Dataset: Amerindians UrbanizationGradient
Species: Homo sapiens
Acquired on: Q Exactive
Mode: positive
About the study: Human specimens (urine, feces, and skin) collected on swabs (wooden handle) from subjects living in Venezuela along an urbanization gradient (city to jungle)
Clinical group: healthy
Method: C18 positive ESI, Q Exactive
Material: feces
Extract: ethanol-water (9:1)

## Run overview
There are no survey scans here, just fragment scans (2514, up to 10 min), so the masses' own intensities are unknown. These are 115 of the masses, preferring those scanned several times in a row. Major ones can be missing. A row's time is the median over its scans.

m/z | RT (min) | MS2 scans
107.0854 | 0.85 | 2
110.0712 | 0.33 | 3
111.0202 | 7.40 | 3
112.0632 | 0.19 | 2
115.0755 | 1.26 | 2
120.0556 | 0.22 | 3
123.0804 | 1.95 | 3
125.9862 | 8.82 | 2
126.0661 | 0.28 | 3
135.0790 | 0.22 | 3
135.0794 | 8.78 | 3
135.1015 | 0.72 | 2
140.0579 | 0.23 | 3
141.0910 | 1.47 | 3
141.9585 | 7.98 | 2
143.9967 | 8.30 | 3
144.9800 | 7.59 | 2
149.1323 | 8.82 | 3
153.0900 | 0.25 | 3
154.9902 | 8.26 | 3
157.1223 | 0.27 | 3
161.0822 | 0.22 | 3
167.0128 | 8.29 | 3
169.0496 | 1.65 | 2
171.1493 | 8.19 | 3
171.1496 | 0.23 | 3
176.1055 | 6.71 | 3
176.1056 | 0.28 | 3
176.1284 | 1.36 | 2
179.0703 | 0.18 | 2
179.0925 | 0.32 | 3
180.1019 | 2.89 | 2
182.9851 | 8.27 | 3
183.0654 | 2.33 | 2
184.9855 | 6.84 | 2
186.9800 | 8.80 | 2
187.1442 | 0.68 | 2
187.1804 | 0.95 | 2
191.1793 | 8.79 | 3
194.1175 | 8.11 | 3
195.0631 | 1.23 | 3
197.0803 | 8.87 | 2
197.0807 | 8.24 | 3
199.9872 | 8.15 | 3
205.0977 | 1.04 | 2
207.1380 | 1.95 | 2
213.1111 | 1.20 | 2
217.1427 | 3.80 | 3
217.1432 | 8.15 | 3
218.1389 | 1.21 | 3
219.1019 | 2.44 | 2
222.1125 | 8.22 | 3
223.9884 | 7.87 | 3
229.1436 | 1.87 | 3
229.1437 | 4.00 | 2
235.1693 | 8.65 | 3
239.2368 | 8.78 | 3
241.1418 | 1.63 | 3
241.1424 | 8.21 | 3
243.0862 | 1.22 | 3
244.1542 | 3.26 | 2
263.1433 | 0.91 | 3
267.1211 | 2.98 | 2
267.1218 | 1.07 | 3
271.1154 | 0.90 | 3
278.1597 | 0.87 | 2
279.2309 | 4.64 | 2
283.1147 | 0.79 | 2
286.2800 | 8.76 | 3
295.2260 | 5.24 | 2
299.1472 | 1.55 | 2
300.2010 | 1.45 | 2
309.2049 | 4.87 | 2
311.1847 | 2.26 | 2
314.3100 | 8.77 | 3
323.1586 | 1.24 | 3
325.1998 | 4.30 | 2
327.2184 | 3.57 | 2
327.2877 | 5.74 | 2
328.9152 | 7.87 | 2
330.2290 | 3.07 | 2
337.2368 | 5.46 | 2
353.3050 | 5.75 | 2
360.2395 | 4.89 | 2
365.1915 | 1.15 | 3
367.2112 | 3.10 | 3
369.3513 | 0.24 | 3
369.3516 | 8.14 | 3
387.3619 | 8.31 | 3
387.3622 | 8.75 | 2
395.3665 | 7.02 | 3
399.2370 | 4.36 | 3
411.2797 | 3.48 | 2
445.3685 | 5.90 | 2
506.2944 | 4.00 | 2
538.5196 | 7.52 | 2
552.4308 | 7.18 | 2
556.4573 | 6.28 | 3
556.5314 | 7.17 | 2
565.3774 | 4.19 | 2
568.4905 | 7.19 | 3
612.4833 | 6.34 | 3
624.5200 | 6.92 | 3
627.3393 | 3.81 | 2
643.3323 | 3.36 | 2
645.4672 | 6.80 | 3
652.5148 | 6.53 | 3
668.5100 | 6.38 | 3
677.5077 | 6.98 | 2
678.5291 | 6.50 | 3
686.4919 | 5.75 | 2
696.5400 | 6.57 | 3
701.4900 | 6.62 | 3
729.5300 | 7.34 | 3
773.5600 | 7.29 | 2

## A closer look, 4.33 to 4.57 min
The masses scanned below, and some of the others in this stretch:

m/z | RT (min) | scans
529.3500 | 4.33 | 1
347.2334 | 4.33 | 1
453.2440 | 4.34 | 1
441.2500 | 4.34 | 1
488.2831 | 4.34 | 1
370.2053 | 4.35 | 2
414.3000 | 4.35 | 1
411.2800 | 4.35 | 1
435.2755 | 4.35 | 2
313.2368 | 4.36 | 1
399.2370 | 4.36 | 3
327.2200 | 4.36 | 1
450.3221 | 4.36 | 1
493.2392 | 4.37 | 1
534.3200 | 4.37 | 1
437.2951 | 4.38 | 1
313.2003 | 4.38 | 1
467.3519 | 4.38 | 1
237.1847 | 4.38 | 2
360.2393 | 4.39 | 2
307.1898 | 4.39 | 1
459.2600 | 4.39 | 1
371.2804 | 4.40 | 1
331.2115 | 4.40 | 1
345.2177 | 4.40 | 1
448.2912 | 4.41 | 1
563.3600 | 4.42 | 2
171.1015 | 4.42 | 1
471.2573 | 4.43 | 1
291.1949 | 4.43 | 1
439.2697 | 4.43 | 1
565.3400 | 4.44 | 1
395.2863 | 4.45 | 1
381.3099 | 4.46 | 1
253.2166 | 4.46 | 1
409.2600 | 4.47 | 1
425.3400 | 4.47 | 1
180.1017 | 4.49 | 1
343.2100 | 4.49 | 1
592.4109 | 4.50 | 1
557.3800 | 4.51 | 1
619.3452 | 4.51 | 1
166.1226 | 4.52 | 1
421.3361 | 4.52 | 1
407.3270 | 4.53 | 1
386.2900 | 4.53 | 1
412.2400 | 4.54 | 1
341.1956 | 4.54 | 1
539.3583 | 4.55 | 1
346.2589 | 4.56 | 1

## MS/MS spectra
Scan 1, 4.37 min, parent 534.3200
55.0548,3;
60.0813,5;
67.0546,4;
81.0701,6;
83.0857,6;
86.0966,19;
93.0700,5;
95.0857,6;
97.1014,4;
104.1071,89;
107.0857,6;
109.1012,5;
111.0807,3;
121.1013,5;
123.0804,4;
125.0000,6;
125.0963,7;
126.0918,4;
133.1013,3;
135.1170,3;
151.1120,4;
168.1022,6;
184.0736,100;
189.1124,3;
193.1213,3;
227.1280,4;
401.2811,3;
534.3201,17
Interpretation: Tentatively the lipid LPC 18:3;O (C26H48NO8P, [M+H]+).
Peak assignments:
  60.0813 C3H10N+
  81.0701 C6H9+
  83.0857 C6H11+
  86.0966 C5H12N+
  93.0700 C7H9+
  95.0857 C7H11+
  104.1071 C5H14NO+
  107.0857 C8H11+
  109.1012 C8H13+
  125.0000 C2H6O4P+
  168.1022 C9H14NO2+
  184.0736 C5H15NO4P+
  534.3201 C26H49NO8P+ precursor

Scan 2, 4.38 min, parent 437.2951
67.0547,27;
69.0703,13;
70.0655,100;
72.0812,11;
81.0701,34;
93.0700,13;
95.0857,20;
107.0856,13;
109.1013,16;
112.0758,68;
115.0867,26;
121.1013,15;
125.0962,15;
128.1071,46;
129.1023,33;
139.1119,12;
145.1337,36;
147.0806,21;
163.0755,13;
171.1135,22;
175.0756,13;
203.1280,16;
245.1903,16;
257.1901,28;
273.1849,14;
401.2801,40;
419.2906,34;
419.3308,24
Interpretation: Small ions: 145.1337 C7H17N2O+, 139.1119 C9H15O+, 129.1023 C6H13N2O+, 128.1071 C7H14NO+, 115.0867 C5H11N2O+, 112.0758 C6H10NO+, 109.1013 C8H13+, 107.0856 C8H11+, 95.0857 C7H11+, 93.0700 C7H9+, 81.0701 C6H9+, 72.0812 C4H10N+, 70.0655 C4H8N+, 69.0703 C5H9+, 67.0547 C5H7+. Commonly read as 70.0655 (proline immonium), though other structures fit. Formula: undetermined. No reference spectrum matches.

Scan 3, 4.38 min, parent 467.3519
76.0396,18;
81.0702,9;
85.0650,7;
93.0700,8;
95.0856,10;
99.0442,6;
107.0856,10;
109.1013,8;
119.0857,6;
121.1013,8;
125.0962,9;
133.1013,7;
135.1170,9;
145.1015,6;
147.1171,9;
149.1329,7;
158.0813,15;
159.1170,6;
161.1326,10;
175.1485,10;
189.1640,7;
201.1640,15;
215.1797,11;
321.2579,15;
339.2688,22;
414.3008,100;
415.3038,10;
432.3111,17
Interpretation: Small ions: 161.1326 C12H17+, 159.1170 C12H15+, 158.0813 C7H12NO3+, 149.1329 C11H17+, 147.1171 C11H15+, 145.1015 C11H13+, 135.1170 C10H15+, 119.0857 C9H11+, 109.1013 C8H13+, 107.0856 C8H11+, 99.0442 C5H7O2+, 95.0856 C7H11+, 93.0700 C7H9+, 85.0650 C5H9O+, 81.0702 C6H9+, 76.0396 C2H6NO2+. Formula: undetermined. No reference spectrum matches.

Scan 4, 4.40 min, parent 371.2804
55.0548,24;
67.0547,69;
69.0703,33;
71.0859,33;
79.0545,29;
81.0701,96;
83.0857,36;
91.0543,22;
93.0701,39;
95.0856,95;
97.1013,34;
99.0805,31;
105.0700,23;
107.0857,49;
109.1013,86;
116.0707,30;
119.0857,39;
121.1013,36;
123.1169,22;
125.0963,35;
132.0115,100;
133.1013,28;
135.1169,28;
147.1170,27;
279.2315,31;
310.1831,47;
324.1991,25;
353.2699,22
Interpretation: The ion is C21H39O5+.
Peak assignments:
  55.0548 C4H7+
  67.0547 C5H7+
  69.0703 C5H9+
  71.0859 C5H11+
  79.0545 C6H7+
  81.0701 C6H9+
  83.0857 C6H11+
  91.0543 C7H7+
  93.0701 C7H9+
  95.0856 C7H11+
  97.1013 C7H13+
  99.0805 C6H11O+
  105.0700 C8H9+
  107.0857 C8H11+
  109.1013 C8H13+
  119.0857 C9H11+
  123.1169 C9H15+
  135.1169 C10H15+
  147.1170 C11H15+
  279.2315 C18H31O2+ (C3H8O3 lost)
  353.2699 C21H37O4+ (H2O lost)

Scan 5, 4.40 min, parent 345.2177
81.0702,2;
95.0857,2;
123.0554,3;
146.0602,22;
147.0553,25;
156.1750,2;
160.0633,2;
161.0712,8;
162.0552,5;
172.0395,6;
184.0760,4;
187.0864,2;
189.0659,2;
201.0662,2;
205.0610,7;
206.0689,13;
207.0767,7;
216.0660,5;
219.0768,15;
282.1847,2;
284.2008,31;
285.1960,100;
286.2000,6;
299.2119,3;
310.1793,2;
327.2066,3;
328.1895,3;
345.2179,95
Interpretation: Likely formula C20H28N2O3 ([M+H]+, ion C20H29N2O3+).
Peak assignments:
  146.0602 C9H8NO+
  147.0553 C8H7N2O+
  161.0712 C9H9N2O+
  162.0552 C9H8NO2+
  172.0395 C10H6NO2+
  205.0610 C10H9N2O3+
  206.0689 C10H10N2O3+•
  207.0767 C10H11N2O3+
  216.0660 C12H10NO3+
  219.0768 C11H11N2O3+
  284.2008 C19H26NO+ (CH3NO2 lost)
  285.1960 C18H25N2O+ (C2H4O2 lost)
  345.2179 C20H29N2O3+ precursor

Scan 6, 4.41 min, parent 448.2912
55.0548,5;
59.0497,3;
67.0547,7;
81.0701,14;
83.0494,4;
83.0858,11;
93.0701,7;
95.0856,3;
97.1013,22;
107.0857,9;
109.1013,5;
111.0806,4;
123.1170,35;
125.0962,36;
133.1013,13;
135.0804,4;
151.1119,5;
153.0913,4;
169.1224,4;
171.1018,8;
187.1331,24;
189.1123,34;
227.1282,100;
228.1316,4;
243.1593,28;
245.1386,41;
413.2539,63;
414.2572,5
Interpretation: Tentative composition C22H42NO8+.
Peak assignments:
  55.0548 C4H7+
  67.0547 C5H7+
  81.0701 C6H9+
  83.0858 C6H11+
  93.0701 C7H9+
  97.1013 C7H13+
  107.0857 C8H11+
  109.1013 C8H13+
  111.0806 C7H11O+
  123.1170 C9H15+
  151.1119 C10H15O+
  171.1018 C9H15O3+
  187.1331 C10H19O3+
  189.1123 C9H17O4+
  227.1282 C12H19O4+
  243.1593 C13H23O4+
  245.1386 C12H21O5+
  413.2539 C22H37O7+ (H2O + NH3 lost)

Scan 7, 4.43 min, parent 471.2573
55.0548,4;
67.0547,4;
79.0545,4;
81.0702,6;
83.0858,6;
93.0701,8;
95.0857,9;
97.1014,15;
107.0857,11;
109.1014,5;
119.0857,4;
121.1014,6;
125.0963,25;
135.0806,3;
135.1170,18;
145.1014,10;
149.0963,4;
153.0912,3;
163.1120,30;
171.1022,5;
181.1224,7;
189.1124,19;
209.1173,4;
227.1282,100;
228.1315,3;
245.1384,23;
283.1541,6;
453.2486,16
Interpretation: Likely formula C24H38O9 ([M+H]+, ion C24H39O9+).
Peak assignments:
  55.0548 C4H7+
  67.0547 C5H7+
  81.0702 C6H9+
  83.0858 C6H11+
  93.0701 C7H9+
  95.0857 C7H11+
  97.1014 C7H13+
  107.0857 C8H11+
  109.1014 C8H13+
  135.1170 C10H15+
  145.1014 C11H13+
  163.1120 C11H15O+
  171.1022 C9H15O3+
  181.1224 C11H17O2+
  189.1124 C9H17O4+
  227.1282 C12H19O4+
  245.1384 C12H21O5+
  283.1541 C15H23O5+
  453.2486 C24H37O8+ (H2O lost)

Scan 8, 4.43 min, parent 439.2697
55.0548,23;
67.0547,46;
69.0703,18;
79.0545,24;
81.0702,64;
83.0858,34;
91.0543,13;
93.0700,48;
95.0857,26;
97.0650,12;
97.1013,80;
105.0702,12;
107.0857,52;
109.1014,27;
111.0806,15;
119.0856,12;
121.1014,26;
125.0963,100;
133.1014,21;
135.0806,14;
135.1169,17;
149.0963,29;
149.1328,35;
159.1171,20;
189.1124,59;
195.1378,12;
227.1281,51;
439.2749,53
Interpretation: Ranked ion formulas (unconfirmed): C24H39O7+ 0.79. The first would be C24H38O7 as [M+H]+. Under C24H39O7+: peaks explained: 227.1281 C12H19O4+, 195.1378 C12H19O2+, 189.1124 C9H17O4+, 159.1171 C12H15+, 149.1328 C11H17+, 149.0963 C10H13O+, 135.1169 C10H15+, 135.0806 C9H11O+, 119.0856 C9H11+, 111.0806 C7H11O+, 109.1014 C8H13+, 107.0857 C8H11+, 105.0702 C8H9+, 97.1013 C7H13+, 97.0650 C6H9O+, 95.0857 C7H11+, 93.0700 C7H9+, 91.0543 C7H7+, 83.0858 C6H11+, 81.0702 C6H9+, 79.0545 C6H7+, 69.0703 C5H9+, 67.0547 C5H7+, 55.0548 C4H7+. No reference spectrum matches.

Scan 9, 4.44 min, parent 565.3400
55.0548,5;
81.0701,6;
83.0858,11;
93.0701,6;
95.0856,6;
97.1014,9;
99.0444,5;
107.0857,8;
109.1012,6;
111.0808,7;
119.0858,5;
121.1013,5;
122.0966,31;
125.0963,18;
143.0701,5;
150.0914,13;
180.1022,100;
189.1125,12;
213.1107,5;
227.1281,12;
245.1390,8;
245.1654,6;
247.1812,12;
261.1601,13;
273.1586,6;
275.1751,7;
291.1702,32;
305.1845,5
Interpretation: Tentative composition C27H50NO11+. What was isolated is the M+1 isotope of that ion.

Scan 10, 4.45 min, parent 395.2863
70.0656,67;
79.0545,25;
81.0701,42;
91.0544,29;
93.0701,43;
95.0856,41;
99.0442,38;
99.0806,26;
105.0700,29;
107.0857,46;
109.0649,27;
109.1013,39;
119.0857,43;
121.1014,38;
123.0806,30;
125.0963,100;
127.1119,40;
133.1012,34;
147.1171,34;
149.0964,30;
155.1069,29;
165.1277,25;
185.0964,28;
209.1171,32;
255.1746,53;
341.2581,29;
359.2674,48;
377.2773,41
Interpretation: Precursor loses H2O to 377.2773. Small ions: 165.1277 C11H17O+, 155.1069 C9H15O2+, 149.0964 C10H13O+, 147.1171 C11H15+, 127.1119 C8H15O+, 119.0857 C9H11+, 109.1013 C8H13+, 109.0649 C7H9O+, 107.0857 C8H11+, 105.0700 C8H9+, 99.0806 C6H11O+, 99.0442 C5H7O2+, 95.0856 C7H11+, 93.0701 C7H9+, 91.0544 C7H7+, 81.0701 C6H9+, 79.0545 C6H7+, 70.0656 C4H8N+. Commonly read as 91.0544 (benzyl or tropylium), 70.0656 (proline immonium), though other structures fit. Formula: undetermined. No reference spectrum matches.

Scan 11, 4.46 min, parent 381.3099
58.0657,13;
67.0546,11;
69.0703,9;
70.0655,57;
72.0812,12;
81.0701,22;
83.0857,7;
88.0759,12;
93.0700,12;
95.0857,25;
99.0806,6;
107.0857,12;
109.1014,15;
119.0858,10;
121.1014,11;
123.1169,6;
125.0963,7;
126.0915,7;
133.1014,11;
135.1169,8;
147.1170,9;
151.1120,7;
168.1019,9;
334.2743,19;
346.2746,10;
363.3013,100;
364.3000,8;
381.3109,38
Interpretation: The ion is C22H41N2O3+. A better scan would help confirm this.
Peak assignments:
  58.0657 C3H8N+
  67.0546 C5H7+
  69.0703 C5H9+
  70.0655 C4H8N+
  72.0812 C4H10N+
  81.0701 C6H9+
  83.0857 C6H11+
  88.0759 C4H10NO+
  93.0700 C7H9+
  95.0857 C7H11+
  99.0806 C6H11O+
  107.0857 C8H11+
  109.1014 C8H13+
  119.0858 C9H11+
  123.1169 C9H15+
  126.0915 C7H12NO+
  135.1169 C10H15+
  147.1170 C11H15+
  151.1120 C10H15O+
  168.1019 C9H14NO2+
  334.2743 C21H36NO2+ (CH5NO lost)
  346.2746 C22H36NO2+ (H2O + NH3 lost)
  363.3013 C22H39N2O2+ (H2O lost)
  381.3109 C22H41N2O3+ precursor

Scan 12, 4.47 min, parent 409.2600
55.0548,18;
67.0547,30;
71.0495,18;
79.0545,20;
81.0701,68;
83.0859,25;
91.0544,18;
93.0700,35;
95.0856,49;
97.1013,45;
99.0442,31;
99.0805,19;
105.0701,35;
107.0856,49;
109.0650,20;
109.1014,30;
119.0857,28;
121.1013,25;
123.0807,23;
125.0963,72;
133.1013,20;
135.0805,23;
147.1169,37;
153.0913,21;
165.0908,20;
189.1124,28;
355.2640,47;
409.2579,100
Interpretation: Tentative composition C23H37O6+. The call may need more than this one scan.
Peak assignments:
  55.0548 C4H7+
  67.0547 C5H7+
  71.0495 C4H7O+
  79.0545 C6H7+
  81.0701 C6H9+
  83.0859 C6H11+
  91.0544 C7H7+
  93.0700 C7H9+
  95.0856 C7H11+
  97.1013 C7H13+
  99.0442 C5H7O2+
  99.0805 C6H11O+
  105.0701 C8H9+
  107.0856 C8H11+
  109.0650 C7H9O+
  109.1014 C8H13+
  119.0857 C9H11+
  135.0805 C9H11O+
  147.1169 C11H15+
  153.0913 C9H13O2+
  165.0908 C10H13O2+
  189.1124 C9H17O4+
  409.2579 C23H37O6+ precursor

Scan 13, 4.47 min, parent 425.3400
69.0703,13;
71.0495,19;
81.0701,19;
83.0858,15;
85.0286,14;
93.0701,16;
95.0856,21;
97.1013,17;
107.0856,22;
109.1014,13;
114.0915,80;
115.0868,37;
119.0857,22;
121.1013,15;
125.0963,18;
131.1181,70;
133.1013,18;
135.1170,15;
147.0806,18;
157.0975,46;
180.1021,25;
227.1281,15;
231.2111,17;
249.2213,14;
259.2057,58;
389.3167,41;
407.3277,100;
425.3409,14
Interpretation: Tentative composition C24H45N2O4+.
Peak assignments:
  69.0703 C5H9+
  71.0495 C4H7O+
  81.0701 C6H9+
  83.0858 C6H11+
  85.0286 C4H5O2+
  93.0701 C7H9+
  95.0856 C7H11+
  97.1013 C7H13+
  107.0856 C8H11+
  109.1014 C8H13+
  114.0915 C6H12NO+
  115.0868 C5H11N2O+
  119.0857 C9H11+
  131.1181 C6H15N2O+
  135.1170 C10H15+
  147.0806 C10H11O+
  157.0975 C7H13N2O2+
  180.1021 C10H14NO2+
  227.1281 C12H19O4+
  231.2111 C17H27+
  249.2213 C17H29O+
  389.3167 C24H41N2O2+ (2 H2O lost)
  407.3277 C24H43N2O3+ (H2O lost)
  425.3409 C24H45N2O4+ precursor

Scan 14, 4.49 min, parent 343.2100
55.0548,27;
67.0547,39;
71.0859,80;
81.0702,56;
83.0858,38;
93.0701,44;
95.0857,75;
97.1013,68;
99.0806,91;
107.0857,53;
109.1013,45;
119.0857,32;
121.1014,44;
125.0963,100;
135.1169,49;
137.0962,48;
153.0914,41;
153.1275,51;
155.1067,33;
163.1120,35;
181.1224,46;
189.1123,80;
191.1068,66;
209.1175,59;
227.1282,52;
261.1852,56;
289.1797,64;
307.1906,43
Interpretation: Tentative composition C18H31O6+. This ion alone may not settle the call.
Peak assignments:
  55.0548 C4H7+
  67.0547 C5H7+
  71.0859 C5H11+
  81.0702 C6H9+
  83.0858 C6H11+
  93.0701 C7H9+
  95.0857 C7H11+
  97.1013 C7H13+
  99.0806 C6H11O+
  107.0857 C8H11+
  109.1013 C8H13+
  119.0857 C9H11+
  135.1169 C10H15+
  137.0962 C9H13O+
  153.0914 C9H13O2+
  153.1275 C10H17O+
  155.1067 C9H15O2+
  163.1120 C11H15O+
  181.1224 C11H17O2+
  189.1123 C9H17O4+
  209.1175 C12H17O3+
  227.1282 C12H19O4+
  261.1852 C17H25O2+
  289.1797 C18H25O3+ (3 H2O lost)
  307.1906 C18H27O4+ (2 H2O lost)

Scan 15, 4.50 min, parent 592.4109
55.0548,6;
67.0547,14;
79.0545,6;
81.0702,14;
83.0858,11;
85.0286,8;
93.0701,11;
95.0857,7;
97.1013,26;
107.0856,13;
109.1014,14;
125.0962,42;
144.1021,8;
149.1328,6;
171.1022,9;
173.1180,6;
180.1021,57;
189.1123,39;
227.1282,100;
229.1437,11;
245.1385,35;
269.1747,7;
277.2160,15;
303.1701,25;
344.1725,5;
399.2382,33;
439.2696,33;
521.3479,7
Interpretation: Small ions: 173.1180 C9H17O3+, 171.1022 C9H15O3+, 149.1328 C11H17+, 144.1021 C7H14NO2+, 109.1014 C8H13+, 107.0856 C8H11+, 97.1013 C7H13+, 95.0857 C7H11+, 93.0701 C7H9+, 85.0286 C4H5O2+, 83.0858 C6H11+, 81.0702 C6H9+, 79.0545 C6H7+, 67.0547 C5H7+, 55.0548 C4H7+. Formula: undetermined. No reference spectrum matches.

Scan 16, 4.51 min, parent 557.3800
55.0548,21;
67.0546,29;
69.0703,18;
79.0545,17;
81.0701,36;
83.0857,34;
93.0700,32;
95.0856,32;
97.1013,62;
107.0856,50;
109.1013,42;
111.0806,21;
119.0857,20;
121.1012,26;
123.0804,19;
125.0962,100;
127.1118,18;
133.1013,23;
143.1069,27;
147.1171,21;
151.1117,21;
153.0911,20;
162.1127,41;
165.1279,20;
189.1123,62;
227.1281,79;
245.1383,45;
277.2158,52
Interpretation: Small ions: 165.1279 C11H17O+, 162.1127 C7H16NO3+, 147.1171 C11H15+, 143.1069 C8H15O2+, 127.1118 C8H15O+, 119.0857 C9H11+, 111.0806 C7H11O+, 109.1013 C8H13+, 107.0856 C8H11+, 97.1013 C7H13+, 95.0856 C7H11+, 93.0700 C7H9+, 83.0857 C6H11+, 81.0701 C6H9+, 79.0545 C6H7+, 69.0703 C5H9+, 67.0546 C5H7+, 55.0548 C4H7+. Ranked ion formulas (unconfirmed): C29H53N2O8+ 0.41. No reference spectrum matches.

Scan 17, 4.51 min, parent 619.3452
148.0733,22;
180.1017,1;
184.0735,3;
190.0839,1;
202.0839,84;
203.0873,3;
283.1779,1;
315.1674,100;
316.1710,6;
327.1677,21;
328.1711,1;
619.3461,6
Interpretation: Likely Stercobilinogen, CCC1C(=O)NC(Cc2[nH]c(Cc3[nH]c(CC4NC(=O)C(C)C4CC)c(C)c3CCC(=O)O)c(CCC(=O)O)c2C)C1C (C33H48N4O6, [M+Na]+).
Peak assignments:
  148.0733 C7H11NNaO+
  202.0839 C10H13NNaO2+
  619.3461 C33H48N4NaO6+ precursor
Chance of each structure for C33H48N4O6 [M+Na]+:
  Stercobilinogen, CCC1C(=O)NC(Cc2[nH]c(Cc3[nH]c(CC4NC(=O)C(C)C4CC)c(C)c3CCC(=O)O)c(CCC(=O)O)c2C)C1C (0.77)
  none of these (0.23)

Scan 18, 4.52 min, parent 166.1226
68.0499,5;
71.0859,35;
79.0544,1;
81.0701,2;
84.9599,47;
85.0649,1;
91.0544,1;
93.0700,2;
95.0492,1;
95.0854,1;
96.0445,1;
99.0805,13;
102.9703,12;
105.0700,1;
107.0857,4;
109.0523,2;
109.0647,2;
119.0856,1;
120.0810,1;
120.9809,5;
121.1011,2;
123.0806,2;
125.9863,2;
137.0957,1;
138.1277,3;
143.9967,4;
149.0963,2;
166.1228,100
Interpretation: The ion is C10H16NO+.

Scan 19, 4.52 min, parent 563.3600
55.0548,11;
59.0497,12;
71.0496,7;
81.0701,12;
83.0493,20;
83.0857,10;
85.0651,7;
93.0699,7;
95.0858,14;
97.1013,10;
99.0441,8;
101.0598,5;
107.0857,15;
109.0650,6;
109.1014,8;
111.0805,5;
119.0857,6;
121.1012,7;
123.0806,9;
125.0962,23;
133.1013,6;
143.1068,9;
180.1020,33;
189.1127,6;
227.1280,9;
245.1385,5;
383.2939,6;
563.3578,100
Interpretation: Small ions: 143.1068 C8H15O2+, 119.0857 C9H11+, 111.0805 C7H11O+, 109.1014 C8H13+, 109.0650 C7H9O+, 107.0857 C8H11+, 101.0598 C5H9O2+, 99.0441 C5H7O2+, 97.1013 C7H13+, 95.0858 C7H11+, 93.0699 C7H9+, 85.0651 C5H9O+, 83.0857 C6H11+, 83.0493 C5H7O+, 81.0701 C6H9+, 71.0496 C4H7O+, 59.0497 C3H7O+, 55.0548 C4H7+. Formula: undetermined. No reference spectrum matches.

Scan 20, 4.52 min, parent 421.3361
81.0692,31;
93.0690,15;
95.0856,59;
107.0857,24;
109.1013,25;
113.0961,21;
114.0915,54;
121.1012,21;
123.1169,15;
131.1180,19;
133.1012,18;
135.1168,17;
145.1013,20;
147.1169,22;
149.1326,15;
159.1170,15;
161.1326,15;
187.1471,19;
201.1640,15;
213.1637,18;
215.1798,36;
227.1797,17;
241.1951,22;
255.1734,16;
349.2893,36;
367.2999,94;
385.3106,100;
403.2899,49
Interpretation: Small ions: 161.1326 C12H17+, 159.1170 C12H15+, 149.1326 C11H17+, 147.1169 C11H15+, 145.1013 C11H13+, 135.1168 C10H15+, 131.1180 C6H15N2O+, 123.1169 C9H15+, 114.0915 C6H12NO+, 113.0961 C7H13O+, 109.1013 C8H13+, 107.0857 C8H11+, 95.0856 C7H11+, 81.0692 C6H9+. Formula: undetermined. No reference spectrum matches.

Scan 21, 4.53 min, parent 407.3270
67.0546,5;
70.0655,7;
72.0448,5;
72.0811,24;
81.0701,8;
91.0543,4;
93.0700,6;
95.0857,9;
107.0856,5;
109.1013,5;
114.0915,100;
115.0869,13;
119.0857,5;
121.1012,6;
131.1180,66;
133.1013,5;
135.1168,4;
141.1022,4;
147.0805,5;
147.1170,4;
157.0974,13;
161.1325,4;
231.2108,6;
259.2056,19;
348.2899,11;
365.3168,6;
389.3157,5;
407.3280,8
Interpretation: The ion is C24H43N2O3+.
Peak assignments:
  67.0546 C5H7+
  70.0655 C4H8N+
  72.0448 C3H6NO+
  72.0811 C4H10N+
  81.0701 C6H9+
  93.0700 C7H9+
  95.0857 C7H11+
  107.0856 C8H11+
  109.1013 C8H13+
  114.0915 C6H12NO+
  115.0869 C5H11N2O+
  119.0857 C9H11+
  131.1180 C6H15N2O+
  141.1022 C7H13N2O+
  147.0805 C10H11O+
  157.0974 C7H13N2O2+
  231.2108 C17H27+
  259.2056 C18H27O+
  348.2899 C22H38NO2+ (C2H5NO lost)
  365.3168 C22H41N2O2+ (C2H2O lost)
  389.3157 C24H41N2O2+ (H2O lost)
  407.3280 C24H43N2O3+ precursor

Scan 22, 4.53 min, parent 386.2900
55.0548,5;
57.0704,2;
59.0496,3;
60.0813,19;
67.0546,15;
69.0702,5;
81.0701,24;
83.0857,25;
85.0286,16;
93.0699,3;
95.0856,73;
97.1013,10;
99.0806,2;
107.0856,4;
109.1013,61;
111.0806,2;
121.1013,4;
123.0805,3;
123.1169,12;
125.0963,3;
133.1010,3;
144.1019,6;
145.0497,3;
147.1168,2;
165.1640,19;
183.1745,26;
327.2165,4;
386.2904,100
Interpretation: Likely formula C21H39NO5 ([M+H]+, ion C21H40NO5+).
Peak assignments:
  55.0548 C4H7+
  59.0496 C3H7O+
  60.0813 C3H10N+
  67.0546 C5H7+
  69.0702 C5H9+
  81.0701 C6H9+
  83.0857 C6H11+
  85.0286 C4H5O2+
  95.0856 C7H11+
  97.1013 C7H13+
  107.0856 C8H11+
  109.1013 C8H13+
  123.1169 C9H15+
  144.1019 C7H14NO2+
  145.0497 C6H9O4+
  165.1640 C12H21+
  183.1745 C12H23O+
  327.2165 C18H31O5+ (C3H9N lost)
  386.2904 C21H40NO5+ precursor

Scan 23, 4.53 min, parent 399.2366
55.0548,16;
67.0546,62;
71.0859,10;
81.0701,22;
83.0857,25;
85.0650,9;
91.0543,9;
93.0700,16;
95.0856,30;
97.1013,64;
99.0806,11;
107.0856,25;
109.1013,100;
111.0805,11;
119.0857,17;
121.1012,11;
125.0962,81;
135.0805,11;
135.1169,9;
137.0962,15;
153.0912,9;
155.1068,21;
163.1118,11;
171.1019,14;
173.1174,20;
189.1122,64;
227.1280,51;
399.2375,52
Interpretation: Likely formula C21H34O7 ([M+H]+, ion C21H35O7+).
Peak assignments:
  55.0548 C4H7+
  67.0546 C5H7+
  71.0859 C5H11+
  81.0701 C6H9+
  83.0857 C6H11+
  85.0650 C5H9O+
  91.0543 C7H7+
  93.0700 C7H9+
  95.0856 C7H11+
  97.1013 C7H13+
  99.0806 C6H11O+
  107.0856 C8H11+
  109.1013 C8H13+
  111.0805 C7H11O+
  119.0857 C9H11+
  135.0805 C9H11O+
  135.1169 C10H15+
  137.0962 C9H13O+
  153.0912 C9H13O2+
  155.1068 C9H15O2+
  163.1118 C11H15O+
  171.1019 C9H15O3+
  173.1174 C9H17O3+
  189.1122 C9H17O4+
  227.1280 C12H19O4+
  399.2375 C21H35O7+ precursor

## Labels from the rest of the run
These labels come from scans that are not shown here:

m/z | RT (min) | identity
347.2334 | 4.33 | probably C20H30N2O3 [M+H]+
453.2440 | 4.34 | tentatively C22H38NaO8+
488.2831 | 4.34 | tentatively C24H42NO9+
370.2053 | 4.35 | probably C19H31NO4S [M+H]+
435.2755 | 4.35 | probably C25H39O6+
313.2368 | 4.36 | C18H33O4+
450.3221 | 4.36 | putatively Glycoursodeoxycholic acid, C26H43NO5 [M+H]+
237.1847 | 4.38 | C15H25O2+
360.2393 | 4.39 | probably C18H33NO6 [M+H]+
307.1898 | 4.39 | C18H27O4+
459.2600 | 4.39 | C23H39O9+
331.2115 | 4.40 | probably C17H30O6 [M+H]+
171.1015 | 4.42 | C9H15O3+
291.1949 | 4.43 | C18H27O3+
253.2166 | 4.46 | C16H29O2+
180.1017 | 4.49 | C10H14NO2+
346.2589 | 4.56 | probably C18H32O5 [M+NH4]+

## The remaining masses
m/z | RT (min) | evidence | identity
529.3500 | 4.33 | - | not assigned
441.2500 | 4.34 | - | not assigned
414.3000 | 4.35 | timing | probably [M+H-2H2O]+ of the molecule that gives 450.3221 (putatively Glycoursodeoxycholic acid)
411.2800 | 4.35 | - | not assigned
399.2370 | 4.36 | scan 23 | probably C21H34O7 [M+H]+
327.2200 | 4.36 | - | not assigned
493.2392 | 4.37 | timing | probably [M+Na]+ of the molecule that gives 471.2573 (C24H38O9)
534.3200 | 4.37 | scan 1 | tentatively LPC 18:3;O, C26H48NO8P [M+H]+
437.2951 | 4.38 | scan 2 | not assigned
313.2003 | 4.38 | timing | probably [M+H-H2O]+ of the molecule that gives 331.2115 (C17H30O6)
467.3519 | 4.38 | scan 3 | not assigned
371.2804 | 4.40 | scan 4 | C21H39O5+
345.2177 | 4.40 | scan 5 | probably C20H28N2O3 [M+H]+
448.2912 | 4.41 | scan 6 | tentatively C22H42NO8+
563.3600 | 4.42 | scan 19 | not assigned
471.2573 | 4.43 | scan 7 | probably C24H38O9 [M+H]+
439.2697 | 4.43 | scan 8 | not assigned
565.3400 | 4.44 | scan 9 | perhaps an isotope peak of C27H50NO11+
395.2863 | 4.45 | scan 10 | not assigned
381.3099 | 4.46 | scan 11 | probably C22H41N2O3+
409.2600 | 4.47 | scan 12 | tentatively C23H37O6+
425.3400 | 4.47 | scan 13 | tentatively C24H45N2O4+
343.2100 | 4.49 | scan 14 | tentatively C18H31O6+
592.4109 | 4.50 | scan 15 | not assigned
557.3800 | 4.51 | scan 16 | not assigned
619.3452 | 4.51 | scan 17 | likely Stercobilinogen, C33H48N4O6 [M+Na]+
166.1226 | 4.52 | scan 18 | probably C10H16NO+
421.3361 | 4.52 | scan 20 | not assigned
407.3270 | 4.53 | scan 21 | C24H43N2O3+
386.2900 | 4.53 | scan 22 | probably C21H39NO5 [M+H]+
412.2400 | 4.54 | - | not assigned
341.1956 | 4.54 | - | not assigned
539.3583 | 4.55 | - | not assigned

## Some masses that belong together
- At 4.36 min, 2 masses probably come from one molecule, putatively Glycoursodeoxycholic acid (C26H43NO5): 450.3221 [M+H]+ and 414.3000 [M+H-2H2O]+.
- At 4.40 min, 2 masses probably come from one molecule, C17H30O6: 331.2115 [M+H]+ and 313.2003 [M+H-H2O]+.
- At 4.43 min, 2 masses probably come from one molecule, C24H38O9: 471.2573 [M+H]+ and 493.2392 [M+Na]+.